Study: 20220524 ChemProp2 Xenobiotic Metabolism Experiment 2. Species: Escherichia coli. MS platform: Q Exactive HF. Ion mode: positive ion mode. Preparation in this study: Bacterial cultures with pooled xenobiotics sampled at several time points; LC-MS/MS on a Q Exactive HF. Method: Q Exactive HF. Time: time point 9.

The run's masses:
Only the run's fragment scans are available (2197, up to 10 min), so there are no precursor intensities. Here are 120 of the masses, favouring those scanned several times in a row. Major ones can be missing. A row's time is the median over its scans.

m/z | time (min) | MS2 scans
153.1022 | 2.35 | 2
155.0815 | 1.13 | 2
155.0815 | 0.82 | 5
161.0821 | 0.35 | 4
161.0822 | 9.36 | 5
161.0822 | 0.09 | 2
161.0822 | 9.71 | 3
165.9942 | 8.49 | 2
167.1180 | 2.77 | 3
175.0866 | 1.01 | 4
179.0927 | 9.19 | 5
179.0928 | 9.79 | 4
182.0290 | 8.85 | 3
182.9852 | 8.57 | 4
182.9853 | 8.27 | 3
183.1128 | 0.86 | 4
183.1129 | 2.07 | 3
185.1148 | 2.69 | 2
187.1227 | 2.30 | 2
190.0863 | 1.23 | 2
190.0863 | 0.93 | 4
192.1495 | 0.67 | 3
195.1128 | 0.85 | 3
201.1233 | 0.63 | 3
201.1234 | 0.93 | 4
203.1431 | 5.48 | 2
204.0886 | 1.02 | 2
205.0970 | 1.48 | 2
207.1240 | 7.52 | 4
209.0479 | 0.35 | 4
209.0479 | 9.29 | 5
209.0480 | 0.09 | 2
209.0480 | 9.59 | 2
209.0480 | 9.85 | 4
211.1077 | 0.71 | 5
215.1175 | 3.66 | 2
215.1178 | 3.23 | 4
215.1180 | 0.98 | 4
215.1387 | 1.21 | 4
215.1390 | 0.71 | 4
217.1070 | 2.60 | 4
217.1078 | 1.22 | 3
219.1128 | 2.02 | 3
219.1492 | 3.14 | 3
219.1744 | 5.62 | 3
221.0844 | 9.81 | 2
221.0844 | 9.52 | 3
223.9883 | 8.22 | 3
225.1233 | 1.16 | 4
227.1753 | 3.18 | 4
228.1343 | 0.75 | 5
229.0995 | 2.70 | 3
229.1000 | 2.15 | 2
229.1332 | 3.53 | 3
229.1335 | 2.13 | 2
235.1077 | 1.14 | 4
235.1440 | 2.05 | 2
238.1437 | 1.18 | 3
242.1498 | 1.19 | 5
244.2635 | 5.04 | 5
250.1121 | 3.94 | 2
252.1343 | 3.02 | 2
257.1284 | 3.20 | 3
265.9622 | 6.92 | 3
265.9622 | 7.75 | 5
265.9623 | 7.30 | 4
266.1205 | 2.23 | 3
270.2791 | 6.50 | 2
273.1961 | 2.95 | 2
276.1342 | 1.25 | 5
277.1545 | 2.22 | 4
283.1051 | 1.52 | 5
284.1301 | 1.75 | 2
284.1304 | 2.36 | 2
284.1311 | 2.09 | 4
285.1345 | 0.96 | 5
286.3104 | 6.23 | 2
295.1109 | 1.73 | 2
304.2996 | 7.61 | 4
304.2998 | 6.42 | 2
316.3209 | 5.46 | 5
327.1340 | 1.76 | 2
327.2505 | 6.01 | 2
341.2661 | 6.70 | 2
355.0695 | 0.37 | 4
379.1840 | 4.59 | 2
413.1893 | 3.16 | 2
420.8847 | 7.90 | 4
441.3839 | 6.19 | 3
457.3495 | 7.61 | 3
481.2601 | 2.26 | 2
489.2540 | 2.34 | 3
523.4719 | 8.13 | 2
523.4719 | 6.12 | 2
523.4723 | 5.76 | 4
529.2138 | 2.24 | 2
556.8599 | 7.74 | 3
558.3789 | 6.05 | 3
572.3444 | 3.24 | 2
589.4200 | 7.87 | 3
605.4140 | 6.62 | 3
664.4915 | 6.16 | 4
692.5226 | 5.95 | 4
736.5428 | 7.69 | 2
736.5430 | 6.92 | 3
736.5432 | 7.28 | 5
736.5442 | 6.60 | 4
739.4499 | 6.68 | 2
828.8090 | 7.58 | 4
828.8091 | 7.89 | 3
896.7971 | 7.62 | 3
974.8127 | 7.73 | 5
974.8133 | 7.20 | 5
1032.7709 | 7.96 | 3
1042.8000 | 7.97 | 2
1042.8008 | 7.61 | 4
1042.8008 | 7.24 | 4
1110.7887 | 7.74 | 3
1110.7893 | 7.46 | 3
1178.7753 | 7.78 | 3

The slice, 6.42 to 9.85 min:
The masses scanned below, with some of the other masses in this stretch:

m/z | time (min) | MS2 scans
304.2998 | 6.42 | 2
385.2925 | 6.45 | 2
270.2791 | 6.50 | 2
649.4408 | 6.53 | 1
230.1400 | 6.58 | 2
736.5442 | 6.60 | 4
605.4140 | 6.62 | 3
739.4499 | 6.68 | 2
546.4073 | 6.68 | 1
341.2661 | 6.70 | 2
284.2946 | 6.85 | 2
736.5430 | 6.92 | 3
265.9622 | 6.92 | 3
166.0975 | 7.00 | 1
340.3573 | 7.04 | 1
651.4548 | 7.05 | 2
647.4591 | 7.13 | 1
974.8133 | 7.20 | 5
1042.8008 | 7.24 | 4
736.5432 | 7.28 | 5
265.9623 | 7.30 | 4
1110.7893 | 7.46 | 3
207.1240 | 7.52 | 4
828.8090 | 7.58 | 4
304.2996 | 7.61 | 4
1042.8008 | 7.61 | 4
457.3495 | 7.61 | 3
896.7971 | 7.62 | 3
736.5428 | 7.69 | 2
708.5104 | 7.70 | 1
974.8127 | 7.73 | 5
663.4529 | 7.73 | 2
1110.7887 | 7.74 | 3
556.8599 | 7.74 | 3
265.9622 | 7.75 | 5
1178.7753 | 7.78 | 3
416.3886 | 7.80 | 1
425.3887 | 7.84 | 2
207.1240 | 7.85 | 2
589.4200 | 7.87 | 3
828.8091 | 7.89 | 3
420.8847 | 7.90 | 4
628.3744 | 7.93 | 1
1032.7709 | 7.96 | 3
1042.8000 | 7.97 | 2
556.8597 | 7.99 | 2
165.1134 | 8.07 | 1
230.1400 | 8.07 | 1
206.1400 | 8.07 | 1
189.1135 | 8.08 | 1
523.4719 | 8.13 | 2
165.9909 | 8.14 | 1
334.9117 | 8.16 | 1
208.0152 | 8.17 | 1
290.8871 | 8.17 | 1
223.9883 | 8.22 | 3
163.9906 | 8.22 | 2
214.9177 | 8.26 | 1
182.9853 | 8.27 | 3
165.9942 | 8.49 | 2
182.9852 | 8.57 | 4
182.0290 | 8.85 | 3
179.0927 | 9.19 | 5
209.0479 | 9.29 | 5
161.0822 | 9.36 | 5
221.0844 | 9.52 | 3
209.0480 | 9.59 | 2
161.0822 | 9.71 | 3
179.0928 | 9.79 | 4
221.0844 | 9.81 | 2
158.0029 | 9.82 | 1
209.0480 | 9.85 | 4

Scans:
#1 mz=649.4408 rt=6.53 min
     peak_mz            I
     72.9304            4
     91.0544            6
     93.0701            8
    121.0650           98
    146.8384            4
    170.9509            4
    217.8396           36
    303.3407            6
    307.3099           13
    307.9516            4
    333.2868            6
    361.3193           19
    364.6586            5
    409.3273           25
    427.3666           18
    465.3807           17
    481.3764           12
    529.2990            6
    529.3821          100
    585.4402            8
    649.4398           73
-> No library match. No confident formula. By mass alone: 121.0650 C8H9O+, 93.0701 C7H9+, 91.0544 C7H7+.

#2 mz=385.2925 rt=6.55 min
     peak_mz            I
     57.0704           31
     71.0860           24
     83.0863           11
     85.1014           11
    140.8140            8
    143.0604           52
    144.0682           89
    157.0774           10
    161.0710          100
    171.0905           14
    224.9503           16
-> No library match. Tentative formulas, best first: C18H37N6O3+ 0.16. By mass alone: 143.0604 C9H7N2+, 85.1014 C6H13+, 71.0860 C5H11+, 57.0704 C4H9+.

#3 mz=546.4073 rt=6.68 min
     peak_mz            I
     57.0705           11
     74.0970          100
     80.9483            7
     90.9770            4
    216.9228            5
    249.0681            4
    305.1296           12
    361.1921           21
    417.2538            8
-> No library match. Tentative formulas, best first: C33H57NO3P+ 0.12. By mass alone: 74.0970 C4H12N+.

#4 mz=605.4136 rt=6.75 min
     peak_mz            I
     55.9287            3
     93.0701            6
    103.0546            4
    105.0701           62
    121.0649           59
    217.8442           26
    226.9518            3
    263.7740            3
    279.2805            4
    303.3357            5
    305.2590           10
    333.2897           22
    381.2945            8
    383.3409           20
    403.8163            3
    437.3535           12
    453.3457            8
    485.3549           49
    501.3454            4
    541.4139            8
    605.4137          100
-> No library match. No confident formula. By mass alone: 121.0649 C8H9O+, 105.0701 C8H9+, 103.0546 C8H7+, 93.0701 C7H9+.

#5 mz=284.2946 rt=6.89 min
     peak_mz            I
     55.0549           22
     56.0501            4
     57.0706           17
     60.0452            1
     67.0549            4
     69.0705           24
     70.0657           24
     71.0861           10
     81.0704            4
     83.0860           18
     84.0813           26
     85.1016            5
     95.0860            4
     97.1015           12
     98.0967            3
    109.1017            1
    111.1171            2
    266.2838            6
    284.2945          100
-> Ion C18H38NO+, likely [M+H]+ of C18H37NO; structure open.
Annotated peaks:
- 55.0549 C4H7+
- 56.0501 C3H6N+
- 57.0706 C4H9+
- 67.0549 C5H7+
- 69.0705 C5H9+
- 70.0657 C4H8N+
- 71.0861 C5H11+
- 81.0704 C6H9+
- 83.0860 C6H11+
- 84.0813 C5H10N+
- 85.1016 C6H13+
- 95.0860 C7H11+
- 97.1015 C7H13+
- 98.0967 C6H12N+
- 109.1017 C8H13+
- 111.1171 C8H15+
- 266.2838 C18H36N+
- 284.2945 C18H38NO+ precursor
Structure candidates for C18H37NO [M+H]+, most likely first:
- N-octadecylidenehydroxylamine, CCCCCCCCCCCCCCCCCC=NO: 18%
- none of these: 82%

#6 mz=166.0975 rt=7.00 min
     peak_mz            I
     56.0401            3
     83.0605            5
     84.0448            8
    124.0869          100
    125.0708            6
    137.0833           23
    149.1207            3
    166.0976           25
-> Ion C8H12N3O+, likely [M+H]+ of C8H11N3O; structure open. Likely class: Organonitrogen compounds.
Annotated peaks:
- 83.0605 C4H7N2+
- 84.0448 C4H6NO+
- 124.0869 C6H10N3+
- 125.0708 C6H9N2O+
- 166.0976 C8H12N3O+ precursor
Structure candidates for C8H11N3O [M+H]+, most likely first:
- N-(2,5-dimethylpyrimidin-4-yl)acetamide, CC(=O)Nc1nc(C)ncc1C (in silico): 8%
- N-(2,6-dimethylpyrimidin-4-yl)acetamide, CC(=O)Nc1cc(C)nc(C)n1 (in silico): 6%
- N-(4,6-dimethylpyrimidin-2-yl)acetamide, CC(=O)Nc1nc(C)cc(C)n1: 6%
- none of these: 80%

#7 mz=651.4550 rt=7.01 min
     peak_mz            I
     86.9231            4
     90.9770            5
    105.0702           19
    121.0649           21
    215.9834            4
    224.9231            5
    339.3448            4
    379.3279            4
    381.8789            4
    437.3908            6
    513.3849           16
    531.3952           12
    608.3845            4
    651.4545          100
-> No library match. No confident formula. By mass alone: 121.0649 C8H9O+, 105.0702 C8H9+.

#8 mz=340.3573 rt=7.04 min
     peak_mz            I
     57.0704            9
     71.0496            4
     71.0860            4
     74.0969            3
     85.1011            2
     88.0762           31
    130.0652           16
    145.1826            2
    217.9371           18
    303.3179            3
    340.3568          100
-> [M+H]+ of C22H45NO; probably N-octadecylbutanamide, CCCCCCCCCCCCCCCCCCNC(=O)CCC or a near isomer.
Annotated peaks:
- 57.0704 C4H9+
- 71.0496 C4H7O+
- 71.0860 C5H11+
- 74.0969 C4H12N+
- 85.1011 C6H13+
- 88.0762 C4H10NO+
- 340.3568 C22H46NO+ precursor

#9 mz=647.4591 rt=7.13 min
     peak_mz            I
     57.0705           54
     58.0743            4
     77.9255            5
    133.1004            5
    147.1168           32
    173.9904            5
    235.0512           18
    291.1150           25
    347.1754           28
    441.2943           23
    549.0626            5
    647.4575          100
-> Ion C42H64O3P+, likely [M+H]+ of C42H63O3P; structure open. Likely class: Benzene and substituted derivatives.
Annotated peaks:
- 57.0705 C4H9+
- 133.1004 C10H13+
- 147.1168 C11H15+
- 235.0512 C12H12O3P+
- 291.1150 C16H20O3P+
- 647.4575 C42H64O3P+ precursor

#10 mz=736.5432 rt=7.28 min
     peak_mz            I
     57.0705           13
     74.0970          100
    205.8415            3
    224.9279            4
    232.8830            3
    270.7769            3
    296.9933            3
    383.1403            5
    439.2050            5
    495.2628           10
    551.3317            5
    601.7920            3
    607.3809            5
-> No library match. No confident formula. By mass alone: 74.0970 C4H12N+, 57.0705 C4H9+.

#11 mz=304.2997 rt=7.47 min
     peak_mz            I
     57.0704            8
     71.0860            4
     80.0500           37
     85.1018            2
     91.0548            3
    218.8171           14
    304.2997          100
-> The ion is C21H38N+. Likely class: Pyridines and derivatives. A better scan would help confirm this.
Annotated peaks:
- 57.0704 C4H9+
- 71.0860 C5H11+
- 80.0500 C5H6N+
- 85.1018 C6H13+
- 91.0548 C7H7+
- 304.2997 C21H38N+ precursor

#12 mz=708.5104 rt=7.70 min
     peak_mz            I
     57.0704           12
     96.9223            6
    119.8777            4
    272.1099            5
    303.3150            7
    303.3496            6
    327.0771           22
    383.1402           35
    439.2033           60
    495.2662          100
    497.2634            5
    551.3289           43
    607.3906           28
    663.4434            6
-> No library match. Tentative formulas, best first: C46H66N3O3+ 0.11. By mass alone: 57.0704 C4H9+.

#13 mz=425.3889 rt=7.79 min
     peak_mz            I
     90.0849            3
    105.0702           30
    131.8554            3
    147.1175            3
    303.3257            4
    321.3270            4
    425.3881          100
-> The ion is C29H49N2+. Likely class: Benzene and substituted derivatives.
Annotated peaks:
- 105.0702 C8H9+
- 147.1175 C11H15+
- 321.3270 C21H41N2+
- 425.3881 C29H49N2+ precursor

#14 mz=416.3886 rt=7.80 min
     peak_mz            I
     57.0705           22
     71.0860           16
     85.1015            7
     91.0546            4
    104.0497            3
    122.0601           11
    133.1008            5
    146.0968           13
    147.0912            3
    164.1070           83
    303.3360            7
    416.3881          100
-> Ion C28H50NO+, likely [M+H]+ of C28H49NO; structure open.
Annotated peaks:
- 57.0705 C4H9+
- 71.0860 C5H11+
- 85.1015 C6H13+
- 91.0546 C7H7+
- 122.0601 C7H8NO+
- 133.1008 C10H13+
- 146.0968 C10H12N+
- 164.1070 C10H14NO+
- 416.3881 C28H50NO+ precursor

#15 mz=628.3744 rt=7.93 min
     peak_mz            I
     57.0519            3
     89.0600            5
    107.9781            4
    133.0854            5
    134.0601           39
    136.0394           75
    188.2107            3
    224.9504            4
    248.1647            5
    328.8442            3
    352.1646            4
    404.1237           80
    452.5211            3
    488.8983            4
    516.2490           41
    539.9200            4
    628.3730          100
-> [M+H]+ of Bemotrizinol (C38H49N3O5); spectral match. CCCCC(CC)COc1ccc(-c2nc(-c3ccc(OC)cc3)nc(-c3ccc(OCC(CC)CCCC)cc3O)n2)c(O)c1. Compound class: Benzenoids / Phenol ethers.
Annotated peaks:
- 134.0601 C8H8NO+
- 136.0394 C7H6NO2+
- 248.1647 C15H22NO2+
- 404.1237 C22H18N3O5+
- 516.2490 C30H34N3O5+
- 628.3730 C38H50N3O5+ precursor

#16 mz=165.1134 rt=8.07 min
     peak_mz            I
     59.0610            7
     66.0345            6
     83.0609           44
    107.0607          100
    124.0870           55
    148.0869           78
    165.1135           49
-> The ion is C8H13N4+.
Annotated peaks:
- 59.0610 C2H7N2+
- 66.0345 C4H4N+
- 83.0609 C4H7N2+
- 107.0607 C6H7N2+
- 124.0870 C6H10N3+
- 148.0869 C8H10N3+
- 165.1135 C8H13N4+ precursor

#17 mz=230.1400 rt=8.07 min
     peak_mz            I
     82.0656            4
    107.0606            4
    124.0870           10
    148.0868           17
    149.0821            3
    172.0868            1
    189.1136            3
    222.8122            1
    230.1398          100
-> The ion is C12H16N5+. Likely class: Diazines.
Annotated peaks:
- 82.0656 C5H8N+
- 107.0606 C6H7N2+
- 124.0870 C6H10N3+
- 148.0868 C8H10N3+
- 149.0821 C7H9N4+
- 172.0868 C10H10N3+
- 189.1136 C10H13N4+
- 230.1398 C12H16N5+ precursor

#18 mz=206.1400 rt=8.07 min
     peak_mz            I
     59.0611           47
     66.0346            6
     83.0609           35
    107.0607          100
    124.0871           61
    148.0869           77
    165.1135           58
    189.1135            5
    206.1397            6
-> The ion is C10H16N5+.
Annotated peaks:
- 59.0611 C2H7N2+
- 66.0346 C4H4N+
- 83.0609 C4H7N2+
- 107.0607 C6H7N2+
- 124.0871 C6H10N3+
- 148.0869 C8H10N3+
- 165.1135 C8H13N4+
- 189.1135 C10H13N4+
- 206.1397 C10H16N5+ precursor

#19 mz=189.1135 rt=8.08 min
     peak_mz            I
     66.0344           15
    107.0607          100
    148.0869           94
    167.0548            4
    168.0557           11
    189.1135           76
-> The ion is C10H13N4+. May be an in-source fragment.
Annotated peaks:
- 66.0344 C4H4N+
- 107.0607 C6H7N2+
- 148.0869 C8H10N3+
- 189.1135 C10H13N4+ precursor

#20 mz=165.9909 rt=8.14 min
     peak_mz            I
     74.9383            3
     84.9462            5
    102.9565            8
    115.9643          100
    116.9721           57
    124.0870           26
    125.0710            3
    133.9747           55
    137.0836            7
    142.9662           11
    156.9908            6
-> Likely inorganic or metal-containing ion.

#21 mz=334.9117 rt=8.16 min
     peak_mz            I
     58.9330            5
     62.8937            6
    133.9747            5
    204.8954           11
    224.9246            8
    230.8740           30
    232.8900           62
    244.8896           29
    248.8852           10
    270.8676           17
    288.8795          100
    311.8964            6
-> Likely inorganic or metal-containing ion.

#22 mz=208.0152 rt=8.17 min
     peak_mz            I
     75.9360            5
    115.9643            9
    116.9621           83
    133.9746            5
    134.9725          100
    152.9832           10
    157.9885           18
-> Likely inorganic or metal-containing ion.

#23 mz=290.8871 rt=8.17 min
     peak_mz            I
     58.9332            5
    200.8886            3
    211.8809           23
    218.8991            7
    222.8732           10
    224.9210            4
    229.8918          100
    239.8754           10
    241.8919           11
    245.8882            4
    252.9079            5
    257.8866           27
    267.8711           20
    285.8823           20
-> Likely inorganic or metal-containing ion.

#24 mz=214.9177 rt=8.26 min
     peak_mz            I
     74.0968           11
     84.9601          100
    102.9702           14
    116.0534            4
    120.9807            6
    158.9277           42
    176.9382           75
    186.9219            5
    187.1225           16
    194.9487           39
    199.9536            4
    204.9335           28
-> Likely inorganic or metal-containing ion.

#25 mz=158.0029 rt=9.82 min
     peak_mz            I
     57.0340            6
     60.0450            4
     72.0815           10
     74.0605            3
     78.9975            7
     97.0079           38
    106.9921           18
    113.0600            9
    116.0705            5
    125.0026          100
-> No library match. No confident formula.

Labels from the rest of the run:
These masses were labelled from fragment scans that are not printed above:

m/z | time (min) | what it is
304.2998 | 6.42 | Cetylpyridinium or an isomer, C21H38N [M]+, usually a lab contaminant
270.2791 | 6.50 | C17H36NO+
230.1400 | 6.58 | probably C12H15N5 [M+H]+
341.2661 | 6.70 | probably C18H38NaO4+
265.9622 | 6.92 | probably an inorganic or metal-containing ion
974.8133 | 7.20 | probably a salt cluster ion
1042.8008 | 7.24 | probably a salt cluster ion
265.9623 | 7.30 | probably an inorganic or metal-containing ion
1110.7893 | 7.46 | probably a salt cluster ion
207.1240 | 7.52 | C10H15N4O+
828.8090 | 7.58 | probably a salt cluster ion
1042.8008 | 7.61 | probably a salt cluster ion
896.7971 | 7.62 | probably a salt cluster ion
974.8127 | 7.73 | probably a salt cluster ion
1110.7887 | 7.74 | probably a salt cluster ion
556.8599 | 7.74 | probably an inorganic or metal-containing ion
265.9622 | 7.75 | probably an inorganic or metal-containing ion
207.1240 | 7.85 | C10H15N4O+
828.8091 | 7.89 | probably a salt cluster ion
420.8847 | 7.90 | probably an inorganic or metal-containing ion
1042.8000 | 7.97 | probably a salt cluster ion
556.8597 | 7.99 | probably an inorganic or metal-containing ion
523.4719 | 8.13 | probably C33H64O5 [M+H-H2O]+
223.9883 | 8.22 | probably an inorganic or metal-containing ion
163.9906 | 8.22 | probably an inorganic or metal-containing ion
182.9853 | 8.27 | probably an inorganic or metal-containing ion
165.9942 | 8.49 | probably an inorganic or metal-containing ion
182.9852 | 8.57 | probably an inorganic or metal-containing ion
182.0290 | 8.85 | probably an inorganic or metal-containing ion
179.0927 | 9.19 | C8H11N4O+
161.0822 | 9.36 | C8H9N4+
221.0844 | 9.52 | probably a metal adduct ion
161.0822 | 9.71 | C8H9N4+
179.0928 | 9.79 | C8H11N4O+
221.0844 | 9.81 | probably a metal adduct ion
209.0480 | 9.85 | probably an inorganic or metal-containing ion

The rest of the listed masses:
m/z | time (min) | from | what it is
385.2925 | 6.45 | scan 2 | unlabelled
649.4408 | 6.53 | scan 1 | unlabelled
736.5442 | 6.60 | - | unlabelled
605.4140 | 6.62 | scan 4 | unlabelled
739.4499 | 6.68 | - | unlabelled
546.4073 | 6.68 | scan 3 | unlabelled
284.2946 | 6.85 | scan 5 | probably C18H37NO [M+H]+
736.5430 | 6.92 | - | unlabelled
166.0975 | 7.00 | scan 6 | probably C8H11N3O [M+H]+
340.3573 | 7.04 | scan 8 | likely N-octadecylbutanamide or an isomer, C22H45NO [M+H]+
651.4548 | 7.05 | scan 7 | unlabelled
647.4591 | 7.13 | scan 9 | probably C42H63O3P [M+H]+
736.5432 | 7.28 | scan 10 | unlabelled
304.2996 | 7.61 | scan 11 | probably C21H38N+
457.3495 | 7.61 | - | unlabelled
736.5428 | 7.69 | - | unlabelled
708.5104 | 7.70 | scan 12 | unlabelled
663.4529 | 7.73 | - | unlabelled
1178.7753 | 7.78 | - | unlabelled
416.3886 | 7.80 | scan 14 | probably C28H49NO [M+H]+
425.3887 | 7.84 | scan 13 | C29H49N2+
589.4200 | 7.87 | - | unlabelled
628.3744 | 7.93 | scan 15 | putatively Bemotrizinol, C38H49N3O5 [M+H]+, usually a lab contaminant
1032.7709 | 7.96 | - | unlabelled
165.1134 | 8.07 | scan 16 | C8H13N4+
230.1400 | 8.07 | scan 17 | C12H16N5+
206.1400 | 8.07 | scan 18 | C10H16N5+
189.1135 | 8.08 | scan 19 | C10H13N4+
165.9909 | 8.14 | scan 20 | probably an inorganic or metal-containing ion
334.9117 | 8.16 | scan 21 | probably an inorganic or metal-containing ion
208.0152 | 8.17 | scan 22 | probably an inorganic or metal-containing ion
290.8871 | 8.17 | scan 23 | probably an inorganic or metal-containing ion
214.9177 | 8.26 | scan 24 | probably an inorganic or metal-containing ion
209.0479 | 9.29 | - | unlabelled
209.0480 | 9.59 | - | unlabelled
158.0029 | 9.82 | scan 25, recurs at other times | unlabelled (perhaps background, or a peak's tail)